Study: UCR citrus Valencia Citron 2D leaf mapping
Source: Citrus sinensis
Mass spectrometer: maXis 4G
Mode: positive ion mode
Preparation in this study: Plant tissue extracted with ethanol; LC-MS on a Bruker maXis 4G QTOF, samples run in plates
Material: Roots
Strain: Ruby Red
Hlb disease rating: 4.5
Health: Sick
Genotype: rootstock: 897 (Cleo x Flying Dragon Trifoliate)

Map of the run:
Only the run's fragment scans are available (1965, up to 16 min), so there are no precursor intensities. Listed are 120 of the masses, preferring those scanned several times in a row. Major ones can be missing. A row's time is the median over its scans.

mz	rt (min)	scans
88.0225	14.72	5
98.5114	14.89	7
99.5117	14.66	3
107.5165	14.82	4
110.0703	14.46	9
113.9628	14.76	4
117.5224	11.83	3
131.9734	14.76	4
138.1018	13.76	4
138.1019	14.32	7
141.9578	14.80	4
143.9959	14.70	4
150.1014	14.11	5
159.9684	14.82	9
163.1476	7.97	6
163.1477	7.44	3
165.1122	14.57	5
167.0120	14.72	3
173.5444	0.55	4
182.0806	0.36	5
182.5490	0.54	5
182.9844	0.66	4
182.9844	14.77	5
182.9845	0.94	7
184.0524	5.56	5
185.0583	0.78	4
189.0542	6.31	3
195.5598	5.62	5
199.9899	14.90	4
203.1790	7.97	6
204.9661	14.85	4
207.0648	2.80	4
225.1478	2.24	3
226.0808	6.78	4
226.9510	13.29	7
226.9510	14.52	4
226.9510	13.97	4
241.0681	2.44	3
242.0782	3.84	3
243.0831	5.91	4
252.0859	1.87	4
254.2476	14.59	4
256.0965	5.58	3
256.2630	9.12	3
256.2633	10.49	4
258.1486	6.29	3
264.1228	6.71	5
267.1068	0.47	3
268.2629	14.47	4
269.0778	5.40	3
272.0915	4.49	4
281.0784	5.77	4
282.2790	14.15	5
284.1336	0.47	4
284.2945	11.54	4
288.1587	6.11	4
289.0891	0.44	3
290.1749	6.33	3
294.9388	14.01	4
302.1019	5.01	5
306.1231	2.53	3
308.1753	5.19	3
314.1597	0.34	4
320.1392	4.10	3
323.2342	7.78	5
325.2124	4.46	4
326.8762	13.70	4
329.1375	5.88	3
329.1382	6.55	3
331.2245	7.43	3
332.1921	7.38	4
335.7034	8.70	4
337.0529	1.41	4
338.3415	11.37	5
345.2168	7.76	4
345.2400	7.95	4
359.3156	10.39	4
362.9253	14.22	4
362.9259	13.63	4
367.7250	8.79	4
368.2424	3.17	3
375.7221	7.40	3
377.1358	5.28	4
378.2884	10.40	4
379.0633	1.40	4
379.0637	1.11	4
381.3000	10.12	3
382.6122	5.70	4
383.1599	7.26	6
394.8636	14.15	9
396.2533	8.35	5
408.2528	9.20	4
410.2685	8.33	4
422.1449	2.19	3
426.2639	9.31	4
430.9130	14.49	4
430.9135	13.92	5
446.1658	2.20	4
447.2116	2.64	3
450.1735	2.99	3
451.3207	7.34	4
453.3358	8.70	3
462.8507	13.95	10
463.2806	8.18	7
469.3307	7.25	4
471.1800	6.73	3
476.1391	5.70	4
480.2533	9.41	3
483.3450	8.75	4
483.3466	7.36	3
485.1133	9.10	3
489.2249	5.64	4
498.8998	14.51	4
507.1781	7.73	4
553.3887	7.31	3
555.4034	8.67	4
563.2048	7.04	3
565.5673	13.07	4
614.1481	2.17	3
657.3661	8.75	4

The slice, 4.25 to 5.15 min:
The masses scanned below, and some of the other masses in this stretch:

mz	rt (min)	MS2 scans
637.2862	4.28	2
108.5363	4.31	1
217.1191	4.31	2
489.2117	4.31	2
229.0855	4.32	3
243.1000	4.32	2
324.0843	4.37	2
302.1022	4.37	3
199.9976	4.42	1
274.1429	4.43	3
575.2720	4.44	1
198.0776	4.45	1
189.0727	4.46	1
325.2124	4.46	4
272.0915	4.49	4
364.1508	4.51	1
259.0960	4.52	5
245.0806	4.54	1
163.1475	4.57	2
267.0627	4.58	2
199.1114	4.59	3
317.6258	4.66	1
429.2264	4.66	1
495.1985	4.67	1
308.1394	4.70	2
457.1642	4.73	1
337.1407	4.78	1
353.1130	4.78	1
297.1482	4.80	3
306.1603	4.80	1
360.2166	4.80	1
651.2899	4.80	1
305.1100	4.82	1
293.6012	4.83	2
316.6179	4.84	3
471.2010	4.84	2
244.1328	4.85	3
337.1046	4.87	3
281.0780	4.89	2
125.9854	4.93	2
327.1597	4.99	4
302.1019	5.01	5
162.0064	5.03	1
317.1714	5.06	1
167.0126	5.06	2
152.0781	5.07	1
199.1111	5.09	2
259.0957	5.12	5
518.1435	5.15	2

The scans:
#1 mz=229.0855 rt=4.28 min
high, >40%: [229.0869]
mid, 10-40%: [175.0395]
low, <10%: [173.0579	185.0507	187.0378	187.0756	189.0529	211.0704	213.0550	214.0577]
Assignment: Likely formula C14H12O3 ([M+H]+, ion C14H13O3+). Estimated probability 0.90.
Structure candidates for C14H12O3 [M+H]+, most likely first: 0.18 Seselin, CC1(C)C=Cc2c(ccc3ccc(=O)oc23)O1; 0.11 Xanthyletin, CC1(C)C=Cc2cc3ccc(=O)oc3cc2O1; 0.71 something else
Fragment ions: 175.0395: C10H7O3+; 187.0378: C11H7O3+; 187.0756: C12H11O2+; 189.0529: C11H9O3+; 213.0550: C13H9O3+; 229.0869: C14H13O3+ precursor

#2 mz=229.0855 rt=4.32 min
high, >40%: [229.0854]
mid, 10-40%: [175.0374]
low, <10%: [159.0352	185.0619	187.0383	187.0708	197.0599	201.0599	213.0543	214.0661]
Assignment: Composition C14H13O3+; not identified further. Estimated probability 1.00. Class: Coumarins and derivatives.
Structure candidates, most likely first: 0.14 Seselin, CC1(C)C=Cc2c(ccc3ccc(=O)oc23)O1 as [M+H]+; 0.07 Marmesin, CC(C)(O)C1Cc2cc3ccc(=O)oc3cc2O1 as [M+H-H2O]+; 0.05 2,2-dimethylpyrano[2,3-b]chromen-5-one, CC1(C)C=Cc2c(oc3ccccc3c2=O)O1 as [M+H]+; 0.74 something else
Fragment ions: 175.0374: C10H7O3+; 187.0383: C11H7O3+; 197.0599: C13H9O2+; 213.0543: C13H9O3+; 229.0854: C14H13O3+ precursor

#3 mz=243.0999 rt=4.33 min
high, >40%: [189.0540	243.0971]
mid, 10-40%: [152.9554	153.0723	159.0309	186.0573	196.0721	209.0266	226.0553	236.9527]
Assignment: Composition C15H15O3+; not identified further. This scan alone may not settle the call.

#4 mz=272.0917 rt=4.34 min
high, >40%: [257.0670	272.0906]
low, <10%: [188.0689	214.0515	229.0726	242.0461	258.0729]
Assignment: Likely formula C15H13NO4 ([M+H]+, ion C15H14NO4+). Estimated probability 0.95.
Fragment ions: 188.0689: C11H10NO2+; 214.0515: C12H8NO3+; 242.0461: C13H8NO4+; 272.0906: C15H14NO4+ precursor

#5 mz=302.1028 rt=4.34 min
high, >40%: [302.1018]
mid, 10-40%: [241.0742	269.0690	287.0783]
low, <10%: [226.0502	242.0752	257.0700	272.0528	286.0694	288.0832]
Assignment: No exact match. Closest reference: 2-hydroxy-1,3-dimethoxy-10-methylacridin-9-one, COc1cc2c(c(OC)c1O)c(=O)c1ccccc1n2C ([M+H]+ 286.1074), shifted by +15.9949 (+O). So [M+H]+ of C16H15NO5. The link is tentative.
Fragment ions: 226.0502: C13H8NO3+; 272.0528: C14H10NO5+; 286.0694: C15H12NO5+; 302.1018: C16H16NO5+ precursor

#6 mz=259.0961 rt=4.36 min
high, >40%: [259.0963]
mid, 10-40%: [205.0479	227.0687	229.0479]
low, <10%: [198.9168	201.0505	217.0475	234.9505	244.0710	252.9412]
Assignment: Composition C15H15O4+; not identified further.

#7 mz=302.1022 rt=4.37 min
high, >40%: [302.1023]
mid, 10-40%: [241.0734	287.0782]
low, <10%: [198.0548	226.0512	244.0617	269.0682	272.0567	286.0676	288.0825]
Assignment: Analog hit: 2-hydroxy-1,3-dimethoxy-10-methylacridin-9-one | COc1cc2c(c(OC)c1O)c(=O)c1ccccc1n2C | [M+H]+ | delta +15.9949 | +O. Ion C16H16NO5+, neutral C16H15NO5. Suggests an extra oxygen (hydroxylated or oxidized form). The formula is firmer than the structure.
Fragment ions: 198.0548: C12H8NO2+; 226.0512: C13H8NO3+; 244.0617: C13H10NO4+; 272.0567: C14H10NO5+; 302.1023: C16H16NO5+ precursor

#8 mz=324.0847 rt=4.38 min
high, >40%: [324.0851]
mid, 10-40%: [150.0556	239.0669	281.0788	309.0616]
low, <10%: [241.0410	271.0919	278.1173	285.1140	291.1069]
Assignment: Appears at about the same time as scan 5, and together they fit one molecule, C16H15NO5, as [M+H]+ there and [M+Na]+ here. That would make the ion C16H15NNaO5+.

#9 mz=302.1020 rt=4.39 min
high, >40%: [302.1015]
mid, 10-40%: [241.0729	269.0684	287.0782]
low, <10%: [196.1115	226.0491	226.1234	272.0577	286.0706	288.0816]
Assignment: Likely formula C16H15NO5 ([M+H]+, ion C16H16NO5+). Estimated probability 0.94. Class: Quinolines and derivatives.
Structure candidates for C16H15NO5 [M+H]+, most likely first: 0.15 Citpressine I, COc1cc(O)c2c(=O)c3ccc(O)c(OC)c3n(C)c2c1; 0.05 grandisine I, COc1cc(O)c2c(=O)c3ccc(OC)c(O)c3n(C)c2c1; 0.80 something else
Fragment ions: 196.1115: C14H14N+; 226.0491: C13H8NO3+; 286.0706: C15H12NO5+; 302.1015: C16H16NO5+ precursor

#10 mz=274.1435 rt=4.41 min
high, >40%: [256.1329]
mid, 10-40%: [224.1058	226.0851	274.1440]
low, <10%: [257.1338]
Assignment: Likely formula C16H19NO3 ([M+H]+, ion C16H20NO3+). Estimated probability 0.98. Class: Quinolines and derivatives.
Structure candidates for C16H19NO3 [M+H]+, most likely first: 0.45 COc1c(C=CC(C)(C)O)c(=O)n(C)c2ccccc12; 0.55 something else
Fragment ions: 224.1058: C15H14NO+; 226.0851: C14H12NO2+; 256.1329: C16H18NO2+; 274.1440: C16H20NO3+ precursor

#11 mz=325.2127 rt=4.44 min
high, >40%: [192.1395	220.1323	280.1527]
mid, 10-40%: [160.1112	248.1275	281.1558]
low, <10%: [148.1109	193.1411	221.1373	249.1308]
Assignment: Likely formula C17H25NO4 ([M+NH4]+, ion C17H29N2O4+). Estimated probability 0.71.
Structure candidates for C17H25NO4 [M+NH4]+, most likely first: 0.34 COCC(=O)N(c1c(C)cccc1C)C(C)C(=O)OC(C)C; 0.66 something else
Fragment ions: 148.1109: C10H14N+; 160.1112: C11H14N+; 192.1395: C12H18NO+; 220.1323: C13H18NO2+; 248.1275: C14H18NO3+; 280.1527: C15H22NO4+

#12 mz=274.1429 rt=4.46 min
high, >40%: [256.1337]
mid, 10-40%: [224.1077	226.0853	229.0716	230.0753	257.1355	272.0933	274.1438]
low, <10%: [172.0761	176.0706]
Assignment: Likely formula C16H19NO3 ([M+H]+, ion C16H20NO3+). Estimated probability 0.93. Class: Quinolines and derivatives.
Fragment ions: 172.0761: C11H10NO+; 176.0706: C10H10NO2+; 224.1077: C15H14NO+; 226.0853: C14H12NO2+; 256.1337: C16H18NO2+; 274.1438: C16H20NO3+ precursor

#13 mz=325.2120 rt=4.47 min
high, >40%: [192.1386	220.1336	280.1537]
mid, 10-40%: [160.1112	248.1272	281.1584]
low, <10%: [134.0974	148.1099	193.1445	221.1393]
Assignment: Likely formula C17H25NO4 ([M+NH4]+, ion C17H29N2O4+). Estimated probability 0.71.
Structure candidates for C17H25NO4 [M+NH4]+, most likely first: 0.34 COCC(=O)N(c1c(C)cccc1C)C(C)C(=O)OC(C)C; 0.66 something else
Fragment ions: 134.0974: C9H12N+; 160.1112: C11H14N+; 192.1386: C12H18NO+; 220.1336: C13H18NO2+; 248.1272: C14H18NO3+; 280.1537: C15H22NO4+

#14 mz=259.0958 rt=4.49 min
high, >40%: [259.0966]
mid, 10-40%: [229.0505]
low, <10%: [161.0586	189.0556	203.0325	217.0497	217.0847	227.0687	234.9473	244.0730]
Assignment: Likely Xanthoxyletin, COc1c2c(cc3oc(=O)ccc13)OC(C)(C)C=C2 or a close isomer (C15H14O4, [M+H]+). Estimated probability 0.80.
Structure candidates for C15H14O4 [M+H]+, most likely first: 0.16 Xanthoxyletin, COc1c2c(cc3oc(=O)ccc13)OC(C)(C)C=C2; 0.06 Alloxanthoxyletin, COc1cc2oc(=O)ccc2c2c1C=CC(C)(C)O2; 0.05 5-Methoxyseselin, COc1cc2c(c3oc(=O)ccc13)C=CC(C)(C)O2; 0.03 4-methoxy-8,8-dimethylpyrano[2,3-f]chromen-2-one, COc1cc(=O)oc2c3c(ccc12)OC(C)(C)C=C3; 0.70 something else
Fragment ions: 161.0586: C10H9O2+; 189.0556: C11H9O3+; 203.0325: C11H7O4+; 217.0497: C12H9O4+; 217.0847: C13H13O3+; 227.0687: C14H11O3+; 229.0505: C13H9O4+; 259.0966: C15H15O4+ precursor

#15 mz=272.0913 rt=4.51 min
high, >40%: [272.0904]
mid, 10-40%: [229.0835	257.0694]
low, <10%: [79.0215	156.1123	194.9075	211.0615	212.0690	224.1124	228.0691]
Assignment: Ion formula probably C15H14NO4+.

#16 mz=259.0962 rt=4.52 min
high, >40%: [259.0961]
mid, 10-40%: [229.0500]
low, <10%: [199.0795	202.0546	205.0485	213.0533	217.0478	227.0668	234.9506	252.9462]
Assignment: Composition C15H15O4+; not identified further.

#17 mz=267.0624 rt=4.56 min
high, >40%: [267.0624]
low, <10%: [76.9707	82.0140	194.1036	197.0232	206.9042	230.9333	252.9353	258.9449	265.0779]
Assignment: Composition C14H12NaO4+; not identified further. Another ion of the same compound would help confirm this.

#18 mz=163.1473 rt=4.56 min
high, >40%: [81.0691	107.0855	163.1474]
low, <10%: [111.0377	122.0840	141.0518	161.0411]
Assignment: Composition C12H19+; not identified further. Estimated probability 1.00.
Fragment ions: 81.0691: C6H9+; 107.0855: C8H11+; 163.1474: C12H19+ precursor

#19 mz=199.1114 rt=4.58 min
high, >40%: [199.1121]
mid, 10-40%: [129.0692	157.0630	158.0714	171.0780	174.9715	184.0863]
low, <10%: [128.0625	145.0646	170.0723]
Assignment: Ion formula probably C14H15O+.

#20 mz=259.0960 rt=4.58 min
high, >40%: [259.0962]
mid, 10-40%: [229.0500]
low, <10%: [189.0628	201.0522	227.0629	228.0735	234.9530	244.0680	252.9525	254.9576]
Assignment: Tentatively Xanthoxyletin, COc1c2c(cc3oc(=O)ccc13)OC(C)(C)C=C2 or a related isomer (C15H14O4, [M+H]+).

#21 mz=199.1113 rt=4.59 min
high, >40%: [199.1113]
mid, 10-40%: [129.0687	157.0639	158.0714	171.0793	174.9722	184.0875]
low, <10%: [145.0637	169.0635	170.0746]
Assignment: Composition C14H15O+; not identified further. Estimated probability 1.00.
Fragment ions: 129.0687: C10H9+; 145.0637: C10H9O+; 157.0639: C11H9O+; 169.0635: C12H9O+; 171.0793: C12H11O+; 199.1113: C14H15O+ precursor

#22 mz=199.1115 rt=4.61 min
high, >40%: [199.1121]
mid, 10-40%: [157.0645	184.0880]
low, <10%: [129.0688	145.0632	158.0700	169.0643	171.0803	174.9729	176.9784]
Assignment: Composition C14H15O+; not identified further. Estimated probability 1.00.
Fragment ions: 129.0688: C10H9+; 145.0632: C10H9O+; 157.0645: C11H9O+; 169.0643: C12H9O+; 171.0803: C12H11O+; 199.1121: C14H15O+ precursor

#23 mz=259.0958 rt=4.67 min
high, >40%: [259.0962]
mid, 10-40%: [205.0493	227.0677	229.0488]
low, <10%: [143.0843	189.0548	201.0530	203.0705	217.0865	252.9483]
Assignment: Composition C15H15O4+; not identified further. Estimated probability 0.99.
Fragment ions: 143.0843: C11H11+; 189.0548: C11H9O3+; 201.0530: C12H9O3+; 203.0705: C12H11O3+; 205.0493: C11H9O4+; 217.0865: C13H13O3+; 229.0488: C13H9O4+; 259.0962: C15H15O4+ precursor

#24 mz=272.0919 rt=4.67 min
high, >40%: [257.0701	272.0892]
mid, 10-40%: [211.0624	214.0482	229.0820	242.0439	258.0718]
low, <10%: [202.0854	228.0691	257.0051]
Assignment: Likely formula C15H13NO4 ([M+H]+, ion C15H14NO4+). Estimated probability 0.83.
Structure candidates for C15H13NO4 [M+H]+, most likely first: 0.05 1,3-Dihydroxy-4-methoxy-10-methylacridin-9(10H)-one, COc1c(O)cc(O)c2c(=O)c3ccccc3n(C)c12; 0.04 Xanthoxoline, COc1cc2[nH]c3ccccc3c(=O)c2c(O)c1OC; 0.03 1-(4,9-dimethoxyfuro[3,2-g]quinolin-2-yl)ethanone, COc1c2cccnc2c(OC)c2oc(C(C)=O)cc12; 0.88 something else
Fragment ions: 202.0854: C12H12NO2+; 214.0482: C12H8NO3+; 242.0439: C13H8NO4+; 272.0892: C15H14NO4+ precursor

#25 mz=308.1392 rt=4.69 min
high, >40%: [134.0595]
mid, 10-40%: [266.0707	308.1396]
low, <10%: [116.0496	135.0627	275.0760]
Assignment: Likely formula C18H17N3O2 ([M+H]+, ion C18H18N3O2+). Estimated probability 0.98.
Structure candidates for C18H17N3O2 [M+H]+, most likely first: 0.38 Anitrazafen, COc1ccc(-c2nnc(C)nc2-c2ccc(OC)cc2)cc1; 0.07 CNc1ccccc1C(=O)NCC(=O)c1c[nH]c2ccccc12 (in silico); 0.55 something else
Fragment ions: 116.0496: C8H6N+; 134.0595: C8H8NO+; 308.1396: C18H18N3O2+ precursor

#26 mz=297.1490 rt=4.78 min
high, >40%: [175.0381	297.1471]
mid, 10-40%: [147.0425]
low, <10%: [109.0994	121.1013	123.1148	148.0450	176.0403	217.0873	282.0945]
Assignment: Likely formula C19H20O3 ([M+H]+, ion C19H21O3+). This scan alone may not settle the call. Estimated probability 0.72.
Fragment ions: 121.1013: C9H13+; 147.0425: C9H7O2+; 175.0381: C10H7O3+; 217.0873: C13H13O3+; 297.1471: C19H21O3+ precursor

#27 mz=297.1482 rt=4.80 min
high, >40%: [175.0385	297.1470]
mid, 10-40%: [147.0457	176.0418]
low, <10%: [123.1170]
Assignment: Likely formula C19H20O3 ([M+H]+, ion C19H21O3+). This scan alone may not settle the call. Estimated probability 0.72.
Fragment ions: 123.1170: C9H15+; 175.0385: C10H7O3+; 297.1470: C19H21O3+ precursor

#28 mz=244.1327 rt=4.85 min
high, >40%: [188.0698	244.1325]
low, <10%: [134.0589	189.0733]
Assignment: Likely formula C15H17NO2 ([M+H]+, ion C15H18NO2+). Estimated probability 0.99. Class: Quinolines and derivatives.
Structure candidates for C15H17NO2 [M+H]+, most likely first: 0.20 Cn1c(=O)c2c(c3ccccc31)OC(C)(C)CC2; 0.80 something else
Fragment ions: 134.0589: C8H8NO+; 188.0698: C11H10NO2+; 244.1325: C15H18NO2+ precursor

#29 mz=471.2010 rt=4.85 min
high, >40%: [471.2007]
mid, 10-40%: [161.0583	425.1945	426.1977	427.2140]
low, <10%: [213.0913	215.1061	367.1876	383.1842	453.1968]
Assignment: Limonin, CC1(C)OC2CC(=O)OCC23C1CC(=O)C1(C)C3CCC2(C)C(c3ccoc3)OC(=O)C3OC321 or a close isomer (C26H30O8, [M+H]+). Estimated probability 0.92.
Structure candidates for C26H30O8 [M+H]+, most likely first: 0.47 Limonin, CC1(C)OC2CC(=O)OCC23C1CC(=O)C1(C)C3CCC2(C)C(c3ccoc3)OC(=O)C3OC321; 0.53 something else
Fragment ions: 161.0583: C10H9O2+; 213.0913: C14H13O2+; 215.1061: C14H15O2+; 367.1876: C23H27O4+; 383.1842: C23H27O5+; 425.1945: C25H29O6+; 427.2140: C25H31O6+; 471.2007: C26H31O8+ precursor

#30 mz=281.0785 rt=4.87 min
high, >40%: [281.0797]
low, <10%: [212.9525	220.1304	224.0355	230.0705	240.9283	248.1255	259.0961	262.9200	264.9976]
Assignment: Composition C15H14NaO4+; not identified further. Another ion of the same compound would help confirm this.

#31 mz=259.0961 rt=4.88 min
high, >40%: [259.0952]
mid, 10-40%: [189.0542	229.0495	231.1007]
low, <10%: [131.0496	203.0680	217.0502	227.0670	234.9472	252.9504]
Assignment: Likely formula C15H14O4 ([M+H]+, ion C15H15O4+). Estimated probability 0.87. Class: Coumarins and derivatives.
Fragment ions: 131.0496: C9H7O+; 189.0542: C11H9O3+; 217.0502: C12H9O4+; 229.0495: C13H9O4+; 231.1007: C14H15O3+; 259.0952: C15H15O4+ precursor

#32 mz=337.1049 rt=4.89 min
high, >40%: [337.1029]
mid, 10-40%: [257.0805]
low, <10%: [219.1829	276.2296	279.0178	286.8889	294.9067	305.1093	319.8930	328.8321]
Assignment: Composition C18H18NaO5+; not identified further. Another ion of the same compound would help confirm this.

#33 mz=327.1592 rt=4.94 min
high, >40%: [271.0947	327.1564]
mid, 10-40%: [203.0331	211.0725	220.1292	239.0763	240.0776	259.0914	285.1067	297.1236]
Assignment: Ion formula probably C20H23O4+.

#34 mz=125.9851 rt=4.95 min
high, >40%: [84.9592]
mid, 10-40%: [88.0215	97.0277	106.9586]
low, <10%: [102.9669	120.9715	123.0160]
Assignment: Reads as calcium adduct ion (CaC3H4NO2+). This scan alone may not settle the call. Estimated probability 0.79.

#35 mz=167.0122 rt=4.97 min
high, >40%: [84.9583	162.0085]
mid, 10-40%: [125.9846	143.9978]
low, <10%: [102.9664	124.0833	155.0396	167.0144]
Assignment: Reads as inorganic or metal-containing ion. Estimated probability 0.80.

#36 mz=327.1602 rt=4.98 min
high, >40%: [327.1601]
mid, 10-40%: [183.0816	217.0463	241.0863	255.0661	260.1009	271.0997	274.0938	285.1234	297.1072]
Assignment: Ion formula probably C20H23O4+.

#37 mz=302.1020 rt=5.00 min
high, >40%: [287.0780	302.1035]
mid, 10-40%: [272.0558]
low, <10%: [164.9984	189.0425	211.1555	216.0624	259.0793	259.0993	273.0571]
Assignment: Ion formula probably C16H16NO5+. Estimated probability 0.69.
Fragment ions: 272.0558: C14H10NO5+; 302.1035: C16H16NO5+ precursor

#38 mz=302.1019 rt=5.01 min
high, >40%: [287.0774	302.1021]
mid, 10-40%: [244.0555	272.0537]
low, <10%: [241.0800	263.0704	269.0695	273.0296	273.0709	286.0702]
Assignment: Ion formula probably C16H16NO5+. Estimated probability 0.69. Class: Quinolines and derivatives.
Structure candidates for C16H15NO5 [M+H]+, most likely first: 0.24 Citrusinine I, COc1cc(O)c2c(=O)c3cccc(O)c3n(C)c2c1OC; 0.06 Citpressine I, COc1cc(O)c2c(=O)c3ccc(O)c(OC)c3n(C)c2c1; 0.05 3-hydroxy-1,5,6-trimethoxy-10H-acridin-9-one, COc1ccc2c(=O)c3c(OC)cc(O)cc3[nH]c2c1OC; 0.03 grandisine I, COc1cc(O)c2c(=O)c3ccc(OC)c(O)c3n(C)c2c1; 0.62 something else
Fragment ions: 272.0537: C14H10NO5+; 286.0702: C15H12NO5+; 302.1021: C16H16NO5+ precursor

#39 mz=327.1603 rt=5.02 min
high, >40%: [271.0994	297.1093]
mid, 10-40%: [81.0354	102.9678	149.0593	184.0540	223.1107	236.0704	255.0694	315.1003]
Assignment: Mass differences fit C4H8 to 271.0994. No formula scored well. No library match.

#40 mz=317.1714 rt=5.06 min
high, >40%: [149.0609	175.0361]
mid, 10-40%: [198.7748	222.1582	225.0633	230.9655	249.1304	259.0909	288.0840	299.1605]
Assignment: Mass differences fit H2O to 299.1605. No formula scored well. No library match.

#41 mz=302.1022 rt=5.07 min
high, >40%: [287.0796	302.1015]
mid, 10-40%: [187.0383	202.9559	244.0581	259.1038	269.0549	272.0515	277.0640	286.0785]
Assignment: Ion formula probably C16H16NO5+.

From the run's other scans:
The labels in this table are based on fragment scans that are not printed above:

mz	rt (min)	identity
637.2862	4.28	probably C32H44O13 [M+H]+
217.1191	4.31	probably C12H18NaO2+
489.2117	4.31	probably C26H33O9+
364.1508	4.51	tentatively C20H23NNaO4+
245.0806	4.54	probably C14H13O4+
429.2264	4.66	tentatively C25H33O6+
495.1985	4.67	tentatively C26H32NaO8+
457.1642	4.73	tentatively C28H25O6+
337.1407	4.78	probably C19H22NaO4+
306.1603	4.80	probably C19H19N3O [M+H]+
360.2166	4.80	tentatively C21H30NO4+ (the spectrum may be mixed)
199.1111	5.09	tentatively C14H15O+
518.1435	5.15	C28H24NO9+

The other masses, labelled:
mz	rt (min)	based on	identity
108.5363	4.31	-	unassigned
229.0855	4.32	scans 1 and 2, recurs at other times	probably C14H12O3 [M+H]+ (perhaps background, or a peak's tail)
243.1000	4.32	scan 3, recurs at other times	probably C15H15O3+ (perhaps background, or a peak's tail)
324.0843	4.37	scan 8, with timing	probably [M+Na]+ of the molecule that gives 302.1022 (C16H15NO5)
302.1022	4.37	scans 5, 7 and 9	probably C16H15NO5 [M+H]+
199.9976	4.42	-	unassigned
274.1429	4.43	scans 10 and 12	probably C16H19NO3 [M+H]+
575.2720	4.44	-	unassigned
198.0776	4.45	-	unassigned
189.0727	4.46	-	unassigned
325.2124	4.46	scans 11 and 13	probably C17H25NO4 [M+NH4]+
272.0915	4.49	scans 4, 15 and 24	probably C15H13NO4 [M+H]+
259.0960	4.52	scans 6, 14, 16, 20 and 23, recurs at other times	likely Xanthoxyletin or an isomer, C15H14O4 [M+H]+ (perhaps background, or a peak's tail)
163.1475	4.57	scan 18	C12H19+
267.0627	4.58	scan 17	probably C14H12NaO4+
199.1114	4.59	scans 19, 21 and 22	tentatively C14H15O+
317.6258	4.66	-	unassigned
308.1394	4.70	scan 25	probably C18H17N3O2 [M+H]+
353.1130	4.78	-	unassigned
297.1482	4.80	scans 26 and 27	probably C19H20O3 [M+H]+
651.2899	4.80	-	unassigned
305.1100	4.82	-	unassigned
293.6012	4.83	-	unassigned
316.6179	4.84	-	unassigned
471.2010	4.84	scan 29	Limonin or an isomer, C26H30O8 [M+H]+
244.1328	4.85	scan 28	probably C15H17NO2 [M+H]+
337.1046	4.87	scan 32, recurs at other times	probably C18H18NaO5+ (perhaps background, or a peak's tail)
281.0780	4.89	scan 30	probably C15H14NaO4+
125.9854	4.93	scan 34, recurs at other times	probably a calcium adduct ion (perhaps background, or a peak's tail)
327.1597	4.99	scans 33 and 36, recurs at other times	tentatively C20H23O4+ (perhaps background, or a peak's tail)
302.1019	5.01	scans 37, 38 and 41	tentatively C16H16NO5+
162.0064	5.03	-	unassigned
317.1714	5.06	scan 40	unassigned
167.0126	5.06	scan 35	probably an inorganic or metal-containing ion
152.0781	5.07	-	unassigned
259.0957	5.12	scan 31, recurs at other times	probably C15H14O4 [M+H]+ (perhaps background, or a peak's tail)

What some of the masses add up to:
- At 4.37 min, 2 masses probably come from one molecule, C16H15NO5: 302.1022 [M+H]+ and 324.0843 [M+Na]+.